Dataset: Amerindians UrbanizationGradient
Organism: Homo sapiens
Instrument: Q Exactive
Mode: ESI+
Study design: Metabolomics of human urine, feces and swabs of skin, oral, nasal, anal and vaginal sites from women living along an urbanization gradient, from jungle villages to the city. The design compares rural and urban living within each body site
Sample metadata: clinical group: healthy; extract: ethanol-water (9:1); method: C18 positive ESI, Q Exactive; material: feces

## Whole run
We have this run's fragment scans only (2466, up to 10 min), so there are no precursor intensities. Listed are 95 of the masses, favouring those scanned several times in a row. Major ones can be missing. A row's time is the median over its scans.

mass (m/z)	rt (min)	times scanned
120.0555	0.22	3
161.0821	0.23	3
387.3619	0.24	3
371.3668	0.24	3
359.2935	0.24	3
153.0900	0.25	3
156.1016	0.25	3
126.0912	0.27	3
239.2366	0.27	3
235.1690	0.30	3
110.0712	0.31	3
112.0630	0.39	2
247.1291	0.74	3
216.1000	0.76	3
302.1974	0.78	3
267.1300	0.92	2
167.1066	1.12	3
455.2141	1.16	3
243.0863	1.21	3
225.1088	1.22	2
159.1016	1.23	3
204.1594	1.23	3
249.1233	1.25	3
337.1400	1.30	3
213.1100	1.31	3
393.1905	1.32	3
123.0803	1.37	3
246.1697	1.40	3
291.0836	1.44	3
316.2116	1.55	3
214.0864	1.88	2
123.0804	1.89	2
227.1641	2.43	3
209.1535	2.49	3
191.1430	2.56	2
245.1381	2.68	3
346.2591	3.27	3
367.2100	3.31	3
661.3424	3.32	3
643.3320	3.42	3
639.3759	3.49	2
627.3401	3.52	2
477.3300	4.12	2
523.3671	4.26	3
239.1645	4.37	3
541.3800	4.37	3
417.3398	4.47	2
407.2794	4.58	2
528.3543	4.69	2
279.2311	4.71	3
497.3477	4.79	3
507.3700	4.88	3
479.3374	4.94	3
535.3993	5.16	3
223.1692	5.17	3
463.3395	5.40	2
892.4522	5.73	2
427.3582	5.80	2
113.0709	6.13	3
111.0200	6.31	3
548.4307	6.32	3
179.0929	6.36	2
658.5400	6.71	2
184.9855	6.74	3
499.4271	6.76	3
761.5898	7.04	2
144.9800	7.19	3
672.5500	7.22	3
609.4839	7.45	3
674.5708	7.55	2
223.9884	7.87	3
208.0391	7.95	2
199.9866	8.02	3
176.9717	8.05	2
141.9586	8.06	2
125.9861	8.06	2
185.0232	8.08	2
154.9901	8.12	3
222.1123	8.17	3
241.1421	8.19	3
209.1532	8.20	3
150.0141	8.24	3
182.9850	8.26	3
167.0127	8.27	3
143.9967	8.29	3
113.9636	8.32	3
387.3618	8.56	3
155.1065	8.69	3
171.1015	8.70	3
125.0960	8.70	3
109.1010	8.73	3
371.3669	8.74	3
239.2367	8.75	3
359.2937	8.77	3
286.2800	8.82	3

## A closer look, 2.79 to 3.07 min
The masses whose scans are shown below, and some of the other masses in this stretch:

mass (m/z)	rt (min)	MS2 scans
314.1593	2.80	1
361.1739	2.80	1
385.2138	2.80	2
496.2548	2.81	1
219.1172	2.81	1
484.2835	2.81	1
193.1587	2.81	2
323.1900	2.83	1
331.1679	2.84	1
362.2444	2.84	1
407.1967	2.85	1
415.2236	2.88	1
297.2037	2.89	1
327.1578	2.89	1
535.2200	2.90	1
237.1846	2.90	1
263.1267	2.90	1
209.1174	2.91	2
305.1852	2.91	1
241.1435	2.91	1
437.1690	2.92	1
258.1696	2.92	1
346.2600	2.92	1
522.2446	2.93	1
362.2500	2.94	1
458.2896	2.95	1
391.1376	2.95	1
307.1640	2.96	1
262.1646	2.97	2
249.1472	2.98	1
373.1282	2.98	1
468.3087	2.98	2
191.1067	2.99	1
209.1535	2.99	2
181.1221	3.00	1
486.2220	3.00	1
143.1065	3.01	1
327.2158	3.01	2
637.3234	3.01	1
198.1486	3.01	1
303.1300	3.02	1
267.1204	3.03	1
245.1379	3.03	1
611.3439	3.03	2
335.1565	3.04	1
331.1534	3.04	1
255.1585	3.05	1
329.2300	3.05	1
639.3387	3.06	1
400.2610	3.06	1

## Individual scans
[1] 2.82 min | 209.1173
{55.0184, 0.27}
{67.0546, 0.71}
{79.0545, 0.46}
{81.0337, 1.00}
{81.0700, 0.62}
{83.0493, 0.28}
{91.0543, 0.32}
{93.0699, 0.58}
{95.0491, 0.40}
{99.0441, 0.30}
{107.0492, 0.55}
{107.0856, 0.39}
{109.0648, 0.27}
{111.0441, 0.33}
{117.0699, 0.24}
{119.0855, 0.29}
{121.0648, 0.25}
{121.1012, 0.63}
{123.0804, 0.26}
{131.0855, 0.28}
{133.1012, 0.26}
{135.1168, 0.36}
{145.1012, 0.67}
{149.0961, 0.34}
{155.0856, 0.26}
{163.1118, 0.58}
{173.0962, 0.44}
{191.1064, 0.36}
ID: The ion is C12H17O3+. (p = 1.00).
Assigned peaks:
  55.0184 C3H3O+
  67.0546 C5H7+
  79.0545 C6H7+
  81.0337 C5H5O+
  81.0700 C6H9+
  83.0493 C5H7O+
  91.0543 C7H7+
  93.0699 C7H9+
  95.0491 C6H7O+
  99.0441 C5H7O2+
  107.0492 C7H7O+
  107.0856 C8H11+
  109.0648 C7H9O+
  111.0441 C6H7O2+ (C6H10O lost)
  117.0699 C9H9+ (C3H8O3 lost)
  119.0855 C9H11+ (C3H6O3 lost)
  121.0648 C8H9O+ (C4H8O2 lost)
  123.0804 C8H11O+ (C4H6O2 lost)
  131.0855 C10H11+ (C2H6O3 lost)
  145.1012 C11H13+ (CH2O2 + H2O lost)
  149.0961 C10H13O+ (C2H4O2 lost)
  155.0856 C12H11+ (3 H2O lost)
  163.1118 C11H15O+ (CH2O2 lost)
  173.0962 C12H13O+ (2 H2O lost)
  191.1064 C12H15O2+ (H2O lost)

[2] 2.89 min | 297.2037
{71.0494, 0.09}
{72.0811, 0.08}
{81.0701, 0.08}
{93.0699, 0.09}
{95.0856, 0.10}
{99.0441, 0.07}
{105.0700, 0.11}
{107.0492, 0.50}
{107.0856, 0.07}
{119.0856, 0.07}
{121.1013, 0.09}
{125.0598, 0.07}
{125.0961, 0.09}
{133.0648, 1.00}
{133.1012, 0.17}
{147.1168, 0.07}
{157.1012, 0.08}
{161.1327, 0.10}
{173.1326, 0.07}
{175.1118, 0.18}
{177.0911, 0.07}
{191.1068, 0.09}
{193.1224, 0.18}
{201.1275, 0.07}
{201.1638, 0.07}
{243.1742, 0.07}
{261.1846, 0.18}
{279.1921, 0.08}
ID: Ion formula probably C17H29O4+. (p = 0.75).
Assigned peaks:
  71.0494 C4H7O+
  81.0701 C6H9+
  93.0699 C7H9+
  95.0856 C7H11+
  99.0441 C5H7O2+
  105.0700 C8H9+
  107.0492 C7H7O+
  107.0856 C8H11+
  119.0856 C9H11+
  125.0598 C7H9O2+
  125.0961 C8H13O+
  133.0648 C9H9O+
  147.1168 C11H15+
  157.1012 C12H13+
  161.1327 C12H17+
  193.1224 C12H17O2+
  201.1275 C14H17O+
  201.1638 C15H21+
  243.1742 C17H23O+ (3 H2O lost)
  261.1846 C17H25O2+ (2 H2O lost)

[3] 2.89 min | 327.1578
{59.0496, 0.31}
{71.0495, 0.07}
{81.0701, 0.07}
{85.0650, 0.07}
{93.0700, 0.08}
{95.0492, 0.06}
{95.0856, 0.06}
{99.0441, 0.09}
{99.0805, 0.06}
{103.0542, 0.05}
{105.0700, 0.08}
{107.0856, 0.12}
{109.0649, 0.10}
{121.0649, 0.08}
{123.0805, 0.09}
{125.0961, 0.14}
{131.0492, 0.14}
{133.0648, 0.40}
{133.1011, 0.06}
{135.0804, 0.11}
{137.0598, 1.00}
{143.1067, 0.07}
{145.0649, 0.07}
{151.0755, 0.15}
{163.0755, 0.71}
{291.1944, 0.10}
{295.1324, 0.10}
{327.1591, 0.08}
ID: The ion is C20H23O4+. (p = 1.00).
Assigned peaks:
  59.0496 C3H7O+
  71.0495 C4H7O+
  81.0701 C6H9+
  85.0650 C5H9O+
  93.0700 C7H9+
  95.0492 C6H7O+
  95.0856 C7H11+
  99.0441 C5H7O2+
  99.0805 C6H11O+
  103.0542 C8H7+
  105.0700 C8H9+
  107.0856 C8H11+
  109.0649 C7H9O+
  121.0649 C8H9O+
  123.0805 C8H11O+
  125.0961 C8H13O+
  131.0492 C9H7O+
  133.0648 C9H9O+
  135.0804 C9H11O+
  137.0598 C8H9O2+
  143.1067 C8H15O2+
  145.0649 C10H9O+
  151.0755 C9H11O2+
  163.0755 C10H11O2+
  295.1324 C19H19O3+ (CH4O lost)
  327.1591 C20H23O4+ (precursor)

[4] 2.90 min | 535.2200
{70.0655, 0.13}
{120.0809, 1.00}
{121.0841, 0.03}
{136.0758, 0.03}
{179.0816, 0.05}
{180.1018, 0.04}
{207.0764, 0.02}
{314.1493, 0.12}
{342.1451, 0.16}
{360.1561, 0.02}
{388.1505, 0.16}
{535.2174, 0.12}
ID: Ion formula probably C28H31N4O7+. (p = 0.66).
Assigned peaks:
  70.0655 C4H8N+
  120.0809 C8H10N+
  179.0816 C9H11N2O2+
  314.1493 C17H20N3O3+
  342.1451 C18H20N3O4+
  388.1505 C19H22N3O6+
  535.2174 C28H31N4O7+ (precursor)

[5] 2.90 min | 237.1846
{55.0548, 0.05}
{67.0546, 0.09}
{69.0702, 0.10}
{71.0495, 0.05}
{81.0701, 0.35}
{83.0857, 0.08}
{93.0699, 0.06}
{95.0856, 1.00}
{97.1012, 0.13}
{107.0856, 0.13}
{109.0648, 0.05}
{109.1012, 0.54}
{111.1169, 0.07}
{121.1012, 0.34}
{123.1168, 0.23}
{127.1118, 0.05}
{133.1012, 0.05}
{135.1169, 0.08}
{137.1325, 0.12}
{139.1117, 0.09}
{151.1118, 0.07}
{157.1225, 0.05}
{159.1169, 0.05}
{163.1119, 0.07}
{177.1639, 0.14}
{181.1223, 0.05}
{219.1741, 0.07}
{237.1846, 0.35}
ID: Ion C15H25O2+, likely [M+H]+ of C15H24O2; structure open. (p = 0.87).
Assigned peaks:
  55.0548 C4H7+
  67.0546 C5H7+
  69.0702 C5H9+
  71.0495 C4H7O+
  81.0701 C6H9+
  83.0857 C6H11+
  93.0699 C7H9+
  95.0856 C7H11+
  97.1012 C7H13+
  107.0856 C8H11+
  109.0648 C7H9O+
  109.1012 C8H13+
  111.1169 C8H15+
  123.1168 C9H15+
  127.1118 C8H15O+
  137.1325 C10H17+
  139.1117 C9H15O+ (C6H10O lost)
  151.1118 C10H15O+ (C5H10O lost)
  157.1225 C9H17O2+ (C6H8 lost)
  159.1169 C12H15+
  163.1119 C11H15O+ (C4H10O lost)
  177.1639 C13H21+ (C2H4O2 lost)
  181.1223 C11H17O2+ (C4H8 lost)
  219.1741 C15H23O+ (H2O lost)
  237.1846 C15H25O2+ (precursor)

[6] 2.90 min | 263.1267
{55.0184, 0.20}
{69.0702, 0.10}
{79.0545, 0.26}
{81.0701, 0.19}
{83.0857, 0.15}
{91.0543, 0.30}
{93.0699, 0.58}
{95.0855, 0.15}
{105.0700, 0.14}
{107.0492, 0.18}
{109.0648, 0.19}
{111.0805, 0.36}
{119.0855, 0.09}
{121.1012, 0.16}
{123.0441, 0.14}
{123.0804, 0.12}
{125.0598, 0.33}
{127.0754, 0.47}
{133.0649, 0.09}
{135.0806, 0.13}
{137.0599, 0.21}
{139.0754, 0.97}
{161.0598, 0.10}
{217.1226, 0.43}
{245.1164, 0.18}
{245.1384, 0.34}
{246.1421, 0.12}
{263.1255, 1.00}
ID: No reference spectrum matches. Formula candidates: C15H19O4+ 0.89. Under C15H19O4+: peaks explained: 245.1164 C15H17O3+, 217.1226 C14H17O2+, 161.0598 C10H9O2+, 139.0754 C8H11O2+, 137.0599 C8H9O2+, 135.0806 C9H11O+, 133.0649 C9H9O+, 127.0754 C7H11O2+, 125.0598 C7H9O2+, 123.0804 C8H11O+, 123.0441 C7H7O2+, 119.0855 C9H11+, 111.0805 C7H11O+, 109.0648 C7H9O+, 107.0492 C7H7O+, 105.0700 C8H9+, 95.0855 C7H11+, 93.0699 C7H9+, 91.0543 C7H7+, 83.0857 C6H11+, 81.0701 C6H9+, 79.0545 C6H7+, 69.0702 C5H9+, 55.0184 C3H3O+. Precursor loses H2O to 245.1164, CH2O2 to 217.1226.

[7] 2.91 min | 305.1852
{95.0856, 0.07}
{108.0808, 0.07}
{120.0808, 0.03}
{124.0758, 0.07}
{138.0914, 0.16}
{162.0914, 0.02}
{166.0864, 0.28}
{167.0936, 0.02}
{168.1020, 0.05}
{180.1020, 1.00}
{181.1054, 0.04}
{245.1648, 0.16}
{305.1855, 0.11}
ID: The ion is C17H25N2O3+. (p = 0.98).
Assigned peaks:
  95.0856 C7H11+
  108.0808 C7H10N+
  124.0758 C7H10NO+
  138.0914 C8H12NO+
  166.0864 C9H12NO2+
  168.1020 C9H14NO2+
  180.1020 C10H14NO2+
  245.1648 C15H21N2O+ (C2H4O2 lost)
  305.1855 C17H25N2O3+ (precursor)

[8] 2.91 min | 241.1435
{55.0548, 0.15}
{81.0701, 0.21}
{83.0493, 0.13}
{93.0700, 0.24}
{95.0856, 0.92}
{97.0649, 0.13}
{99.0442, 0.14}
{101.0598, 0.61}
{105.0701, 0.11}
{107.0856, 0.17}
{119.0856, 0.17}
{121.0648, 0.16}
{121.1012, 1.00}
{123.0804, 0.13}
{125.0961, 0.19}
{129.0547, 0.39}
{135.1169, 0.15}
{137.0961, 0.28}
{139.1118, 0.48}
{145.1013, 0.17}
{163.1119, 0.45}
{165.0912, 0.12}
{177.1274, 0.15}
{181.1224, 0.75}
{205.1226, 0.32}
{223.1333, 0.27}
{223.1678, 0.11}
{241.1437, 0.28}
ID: The ion is C13H21O4+. (p = 0.99).
Assigned peaks:
  55.0548 C4H7+
  81.0701 C6H9+
  83.0493 C5H7O+
  93.0700 C7H9+
  95.0856 C7H11+
  97.0649 C6H9O+
  99.0442 C5H7O2+
  101.0598 C5H9O2+
  105.0701 C8H9+
  107.0856 C8H11+
  119.0856 C9H11+
  121.0648 C8H9O+
  123.0804 C8H11O+
  125.0961 C8H13O+
  129.0547 C6H9O3+
  137.0961 C9H13O+
  139.1118 C9H15O+
  145.1013 C11H13+
  163.1119 C11H15O+ (C2H6O3 lost)
  165.0912 C10H13O2+ (C3H8O2 lost)
  177.1274 C12H17O+ (CH2O2 + H2O lost)
  181.1224 C11H17O2+ (C2H4O2 lost)
  205.1226 C13H17O2+ (2 H2O lost)
  223.1333 C13H19O3+ (H2O lost)
  241.1437 C13H21O4+ (precursor)

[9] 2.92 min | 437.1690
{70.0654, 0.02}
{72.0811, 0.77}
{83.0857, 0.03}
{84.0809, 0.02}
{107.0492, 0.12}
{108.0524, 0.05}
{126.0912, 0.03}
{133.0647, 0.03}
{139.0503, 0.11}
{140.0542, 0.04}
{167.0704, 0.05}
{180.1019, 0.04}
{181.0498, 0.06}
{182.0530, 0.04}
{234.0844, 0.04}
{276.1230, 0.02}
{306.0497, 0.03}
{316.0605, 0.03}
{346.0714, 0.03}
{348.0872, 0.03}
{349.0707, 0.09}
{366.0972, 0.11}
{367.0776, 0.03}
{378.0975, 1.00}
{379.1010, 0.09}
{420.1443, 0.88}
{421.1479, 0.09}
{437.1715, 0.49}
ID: Ion formula probably C24H25N2O6+. A better scan would help confirm this. (p = 0.79).
Assigned peaks:
  72.0811 C4H10N+
  107.0492 C7H7O+
  139.0503 C6H7N2O2+
  167.0704 C9H11O3+
  181.0498 C9H9O4+
  349.0707 C20H13O6+ (C4H12N2 lost)
  366.0972 C20H16NO6+ (C4H9N lost)
  378.0975 C21H16NO6+ (C3H9N lost)
  420.1443 C24H22NO6+ (NH3 lost)
  437.1715 C24H25N2O6+ (precursor)

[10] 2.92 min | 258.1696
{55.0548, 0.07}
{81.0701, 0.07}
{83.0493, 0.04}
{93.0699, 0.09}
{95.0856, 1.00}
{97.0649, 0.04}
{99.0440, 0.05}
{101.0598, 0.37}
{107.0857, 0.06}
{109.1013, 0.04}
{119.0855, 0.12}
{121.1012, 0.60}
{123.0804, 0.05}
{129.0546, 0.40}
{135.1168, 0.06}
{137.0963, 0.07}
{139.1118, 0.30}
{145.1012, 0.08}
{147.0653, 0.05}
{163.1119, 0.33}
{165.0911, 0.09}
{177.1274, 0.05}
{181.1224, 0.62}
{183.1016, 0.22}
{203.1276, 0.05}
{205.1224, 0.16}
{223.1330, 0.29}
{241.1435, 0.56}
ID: The ion is C13H24NO4+. (p = 1.00).
Assigned peaks:
  55.0548 C4H7+
  81.0701 C6H9+
  83.0493 C5H7O+
  93.0699 C7H9+
  95.0856 C7H11+
  97.0649 C6H9O+
  99.0440 C5H7O2+
  101.0598 C5H9O2+
  107.0857 C8H11+
  109.1013 C8H13+
  119.0855 C9H11+
  123.0804 C8H11O+
  129.0546 C6H9O3+
  137.0963 C9H13O+
  139.1118 C9H15O+
  145.1012 C11H13+
  147.0653 C6H11O4+
  163.1119 C11H15O+
  165.0911 C10H13O2+
  177.1274 C12H17O+
  181.1224 C11H17O2+ (C2H7NO2 lost)
  183.1016 C10H15O3+ (C3H9NO lost)
  203.1276 C10H19O4+ (C3H5N lost)
  205.1224 C13H17O2+ (2 H2O + NH3 lost)
  223.1330 C13H19O3+ (H2O + NH3 lost)
  241.1435 C13H21O4+ (NH3 lost)

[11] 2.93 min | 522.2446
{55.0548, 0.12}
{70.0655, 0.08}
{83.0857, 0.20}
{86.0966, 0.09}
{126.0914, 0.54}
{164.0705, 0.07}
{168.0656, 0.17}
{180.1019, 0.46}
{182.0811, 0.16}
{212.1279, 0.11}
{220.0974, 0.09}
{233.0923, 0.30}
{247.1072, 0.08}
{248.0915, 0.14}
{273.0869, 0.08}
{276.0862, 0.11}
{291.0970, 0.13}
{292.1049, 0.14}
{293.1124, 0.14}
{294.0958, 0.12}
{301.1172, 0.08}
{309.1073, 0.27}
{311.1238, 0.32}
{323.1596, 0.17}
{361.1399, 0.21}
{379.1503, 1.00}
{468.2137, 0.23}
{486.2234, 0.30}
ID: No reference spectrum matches. No confident formula. Precursor loses 2 H2O to 486.2234, 3 H2O to 468.2137. By mass alone: 86.0966 C5H12N+, 83.0857 C6H11+, 70.0655 C4H8N+, 55.0548 C4H7+.

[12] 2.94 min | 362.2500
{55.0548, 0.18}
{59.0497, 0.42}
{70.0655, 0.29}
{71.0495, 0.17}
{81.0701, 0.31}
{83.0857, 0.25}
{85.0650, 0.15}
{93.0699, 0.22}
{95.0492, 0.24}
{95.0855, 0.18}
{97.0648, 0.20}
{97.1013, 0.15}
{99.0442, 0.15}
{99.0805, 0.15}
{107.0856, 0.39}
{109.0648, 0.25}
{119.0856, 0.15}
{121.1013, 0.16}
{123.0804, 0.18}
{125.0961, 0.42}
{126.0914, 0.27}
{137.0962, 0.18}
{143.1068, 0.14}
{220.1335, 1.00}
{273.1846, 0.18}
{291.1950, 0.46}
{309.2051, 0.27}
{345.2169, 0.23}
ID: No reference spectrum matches. No confident formula. By mass alone: 119.0856 C9H11+, 107.0856 C8H11+, 97.1013 C7H13+, 95.0855 C7H11+, 93.0699 C7H9+, 83.0857 C6H11+, 81.0701 C6H9+, 71.0495 C4H7O+, 70.0655 C4H8N+, 59.0497 C3H7O+, 55.0548 C4H7+.

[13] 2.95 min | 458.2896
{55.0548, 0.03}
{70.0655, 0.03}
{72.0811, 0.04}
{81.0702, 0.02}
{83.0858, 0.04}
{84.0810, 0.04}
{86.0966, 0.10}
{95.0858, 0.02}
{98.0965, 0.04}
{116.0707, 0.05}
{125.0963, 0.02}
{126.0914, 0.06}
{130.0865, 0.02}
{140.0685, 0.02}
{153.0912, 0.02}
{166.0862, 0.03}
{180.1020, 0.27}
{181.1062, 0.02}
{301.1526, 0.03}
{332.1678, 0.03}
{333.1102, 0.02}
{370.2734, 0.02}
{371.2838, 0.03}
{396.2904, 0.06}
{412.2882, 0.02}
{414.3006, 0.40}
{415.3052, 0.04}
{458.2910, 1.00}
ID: Ion formula probably C27H40NO5+. The call may need more than this one scan. (p = 0.58).
Assigned peaks:
  55.0548 C4H7+
  70.0655 C4H8N+
  72.0811 C4H10N+
  81.0702 C6H9+
  83.0858 C6H11+
  84.0810 C5H10N+
  86.0966 C5H12N+
  95.0858 C7H11+
  98.0965 C6H12N+
  116.0707 C5H10NO2+
  125.0963 C8H13O+
  126.0914 C7H12NO+
  130.0865 C6H12NO2+
  153.0912 C9H13O2+
  166.0862 C9H12NO2+
  180.1020 C10H14NO2+
  370.2734 C24H36NO2+ (C3H4O3 lost)
  396.2904 C26H38NO2+ (CH2O3 lost)
  414.3006 C26H40NO3+ (CO2 lost)
  458.2910 C27H40NO5+ (precursor)

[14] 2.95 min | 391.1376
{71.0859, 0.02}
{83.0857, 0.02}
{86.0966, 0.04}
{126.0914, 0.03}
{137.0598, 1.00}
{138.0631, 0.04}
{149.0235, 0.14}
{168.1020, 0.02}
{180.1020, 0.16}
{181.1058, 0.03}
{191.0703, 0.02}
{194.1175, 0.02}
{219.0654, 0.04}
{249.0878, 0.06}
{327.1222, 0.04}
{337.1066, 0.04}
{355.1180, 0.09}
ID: Ion formula probably C20H23O8+. (p = 0.55).
Assigned peaks:
  137.0598 C8H9O2+
  149.0235 C8H5O3+
  327.1222 C19H19O5+ (CH2O2 + H2O lost)
  355.1180 C20H19O6+ (2 H2O lost)

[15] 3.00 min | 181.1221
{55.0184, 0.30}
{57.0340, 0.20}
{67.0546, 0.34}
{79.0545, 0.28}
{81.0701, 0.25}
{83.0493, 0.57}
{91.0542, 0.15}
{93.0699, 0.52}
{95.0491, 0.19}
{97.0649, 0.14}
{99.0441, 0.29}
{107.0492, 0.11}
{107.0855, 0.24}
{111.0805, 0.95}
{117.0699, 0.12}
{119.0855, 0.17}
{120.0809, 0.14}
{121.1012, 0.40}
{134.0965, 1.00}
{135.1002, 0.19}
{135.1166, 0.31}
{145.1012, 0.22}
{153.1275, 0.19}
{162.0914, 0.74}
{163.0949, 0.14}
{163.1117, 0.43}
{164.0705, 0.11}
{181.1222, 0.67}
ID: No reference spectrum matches. No confident formula. Precursor loses H2O to 163.1117, CO to 153.1275, 2 H2O to 145.1012. By mass alone: 134.0965 C9H12N+, 120.0809 C8H10N+, 119.0855 C9H11+, 107.0855 C8H11+, 93.0699 C7H9+, 91.0542 C7H7+, 81.0701 C6H9+, 79.0545 C6H7+, 67.0546 C5H7+, 57.0340 C3H5O+, 55.0184 C3H3O+.

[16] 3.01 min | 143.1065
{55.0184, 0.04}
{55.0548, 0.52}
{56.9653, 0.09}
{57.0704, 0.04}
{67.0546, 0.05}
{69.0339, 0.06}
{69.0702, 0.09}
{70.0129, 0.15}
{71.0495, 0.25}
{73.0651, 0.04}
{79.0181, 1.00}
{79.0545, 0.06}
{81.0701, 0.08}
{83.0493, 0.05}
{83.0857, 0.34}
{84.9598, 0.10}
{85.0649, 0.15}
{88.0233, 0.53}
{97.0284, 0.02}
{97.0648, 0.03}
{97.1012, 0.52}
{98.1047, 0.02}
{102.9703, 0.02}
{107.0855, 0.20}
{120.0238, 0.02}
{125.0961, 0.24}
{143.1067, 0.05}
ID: Ion C8H15O2+, likely [M+H]+ of C8H14O2; structure open. (p = 0.86).
Assigned peaks:
  55.0548 C4H7+ (C4H8O2 lost)
  57.0704 C4H9+ (C4H6O2 lost)
  67.0546 C5H7+ (C3H8O2 lost)
  69.0339 C4H5O+ (C4H10O lost)
  69.0702 C5H9+ (C3H6O2 lost)
  71.0495 C4H7O+ (C4H8O lost)
  79.0545 C6H7+
  81.0701 C6H9+ (C2H6O2 lost)
  83.0493 C5H7O+ (C3H8O lost)
  83.0857 C6H11+ (C2H4O2 lost)
  85.0649 C5H9O+ (C3H6O lost)
  97.1012 C7H13+ (CH2O2 lost)
  107.0855 C8H11+ (2 H2O lost)
  125.0961 C8H13O+ (H2O lost)
  143.1067 C8H15O2+ (precursor)

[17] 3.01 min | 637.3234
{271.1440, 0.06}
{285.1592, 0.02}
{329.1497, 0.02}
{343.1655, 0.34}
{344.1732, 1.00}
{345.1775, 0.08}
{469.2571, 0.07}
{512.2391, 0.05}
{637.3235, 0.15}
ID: Ion C34H45N4O8+, likely [2M+H]+ of C17H22N2O4; structure open. This ion alone may not settle the call. (p = 0.78).
Assigned peaks:
  271.1440 C16H19N2O2+
  343.1655 C19H23N2O4+
  344.1732 C19H24N2O4+•
  512.2391 C27H34N3O7+
  637.3235 C34H45N4O8+ (precursor)

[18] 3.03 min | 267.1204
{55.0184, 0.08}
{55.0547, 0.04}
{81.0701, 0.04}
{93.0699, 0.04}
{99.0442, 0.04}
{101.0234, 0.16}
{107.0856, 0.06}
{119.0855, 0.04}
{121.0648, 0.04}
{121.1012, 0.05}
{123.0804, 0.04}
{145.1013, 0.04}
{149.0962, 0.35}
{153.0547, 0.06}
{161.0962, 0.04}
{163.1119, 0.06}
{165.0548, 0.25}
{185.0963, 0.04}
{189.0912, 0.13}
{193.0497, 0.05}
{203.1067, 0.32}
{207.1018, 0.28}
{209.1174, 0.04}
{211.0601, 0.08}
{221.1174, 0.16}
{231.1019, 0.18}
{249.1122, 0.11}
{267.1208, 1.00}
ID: Ion C12H20NaO5+, likely [M+Na]+ of C12H20O5; structure open. A better scan would help confirm this. (p = 0.77).
Assigned peaks:
  55.0184 C3H3O+
  55.0547 C4H7+
  81.0701 C6H9+
  93.0699 C7H9+
  99.0442 C5H7O2+
  101.0234 C4H5O3+
  107.0856 C8H11+
  119.0855 C9H11+
  121.0648 C8H9O+
  123.0804 C8H11O+
  145.1013 C11H13+
  149.0962 C10H13O+
  153.0547 C8H9O3+
  161.0962 C11H13O+
  163.1119 C11H15O+
  165.0548 C9H9O3+
  189.0912 C12H13O2+
  207.1018 C12H15O3+
  209.1174 C12H17O3+
  267.1208 C12H20NaO5+ (precursor)

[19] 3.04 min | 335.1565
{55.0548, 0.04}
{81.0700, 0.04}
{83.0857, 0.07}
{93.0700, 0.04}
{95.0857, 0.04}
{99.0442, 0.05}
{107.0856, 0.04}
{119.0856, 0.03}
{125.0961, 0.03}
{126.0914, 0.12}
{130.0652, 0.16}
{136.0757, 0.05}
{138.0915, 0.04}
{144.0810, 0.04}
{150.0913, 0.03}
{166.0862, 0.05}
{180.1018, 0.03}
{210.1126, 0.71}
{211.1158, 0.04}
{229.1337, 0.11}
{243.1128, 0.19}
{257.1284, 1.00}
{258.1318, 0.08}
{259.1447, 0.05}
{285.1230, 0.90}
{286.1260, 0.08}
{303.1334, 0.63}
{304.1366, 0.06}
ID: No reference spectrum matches. No confident formula. By mass alone: 130.0652 C9H8N+, 83.0857 C6H11+.

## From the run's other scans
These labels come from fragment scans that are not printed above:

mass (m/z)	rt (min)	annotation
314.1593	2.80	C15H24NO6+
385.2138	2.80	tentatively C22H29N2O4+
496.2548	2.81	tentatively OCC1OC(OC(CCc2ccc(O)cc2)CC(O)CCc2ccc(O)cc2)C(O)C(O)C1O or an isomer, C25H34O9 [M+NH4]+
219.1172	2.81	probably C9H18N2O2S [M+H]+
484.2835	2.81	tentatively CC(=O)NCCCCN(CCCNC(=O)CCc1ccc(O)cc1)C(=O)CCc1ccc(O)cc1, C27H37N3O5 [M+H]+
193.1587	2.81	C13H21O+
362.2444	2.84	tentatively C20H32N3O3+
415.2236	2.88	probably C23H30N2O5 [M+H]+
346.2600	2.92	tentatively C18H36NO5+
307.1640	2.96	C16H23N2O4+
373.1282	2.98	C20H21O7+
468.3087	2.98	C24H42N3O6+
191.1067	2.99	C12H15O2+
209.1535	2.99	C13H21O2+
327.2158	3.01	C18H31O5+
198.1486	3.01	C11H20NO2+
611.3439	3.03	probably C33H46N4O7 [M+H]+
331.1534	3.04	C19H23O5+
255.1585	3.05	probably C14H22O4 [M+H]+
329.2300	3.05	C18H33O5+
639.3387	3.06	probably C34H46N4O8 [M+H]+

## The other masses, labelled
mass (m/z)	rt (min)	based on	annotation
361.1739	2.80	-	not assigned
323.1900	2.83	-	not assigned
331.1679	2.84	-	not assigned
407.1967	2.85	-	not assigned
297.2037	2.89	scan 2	tentatively C17H29O4+
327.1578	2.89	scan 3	C20H23O4+
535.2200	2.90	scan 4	tentatively C28H31N4O7+
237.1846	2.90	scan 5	probably C15H24O2 [M+H]+
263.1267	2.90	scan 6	not assigned
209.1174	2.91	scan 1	C12H17O3+
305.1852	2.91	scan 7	C17H25N2O3+
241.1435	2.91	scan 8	C13H21O4+
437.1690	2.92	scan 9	tentatively C24H25N2O6+
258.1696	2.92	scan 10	C13H24NO4+
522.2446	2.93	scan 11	not assigned
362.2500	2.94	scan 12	not assigned
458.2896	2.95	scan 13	tentatively C27H40NO5+
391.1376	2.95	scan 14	tentatively C20H23O8+
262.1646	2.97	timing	probably [M+NH4]+ of the molecule that gives 267.1204 (C12H20O5)
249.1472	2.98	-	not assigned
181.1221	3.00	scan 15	not assigned
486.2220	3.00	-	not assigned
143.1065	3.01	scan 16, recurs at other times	probably C8H14O2 [M+H]+ (perhaps background, or a peak's tail)
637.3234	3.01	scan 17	probably C17H22N2O4 [2M+H]+
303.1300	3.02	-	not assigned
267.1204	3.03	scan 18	probably C12H20O5 [M+Na]+
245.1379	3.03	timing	probably [M+H]+ of the molecule that gives 267.1204 (C12H20O5)
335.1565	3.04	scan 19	not assigned
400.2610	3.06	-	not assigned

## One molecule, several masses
- At 3.03 min, 3 masses probably come from one molecule, C12H20O5: 267.1204 [M+Na]+, 245.1379 [M+H]+ and 262.1646 [M+NH4]+.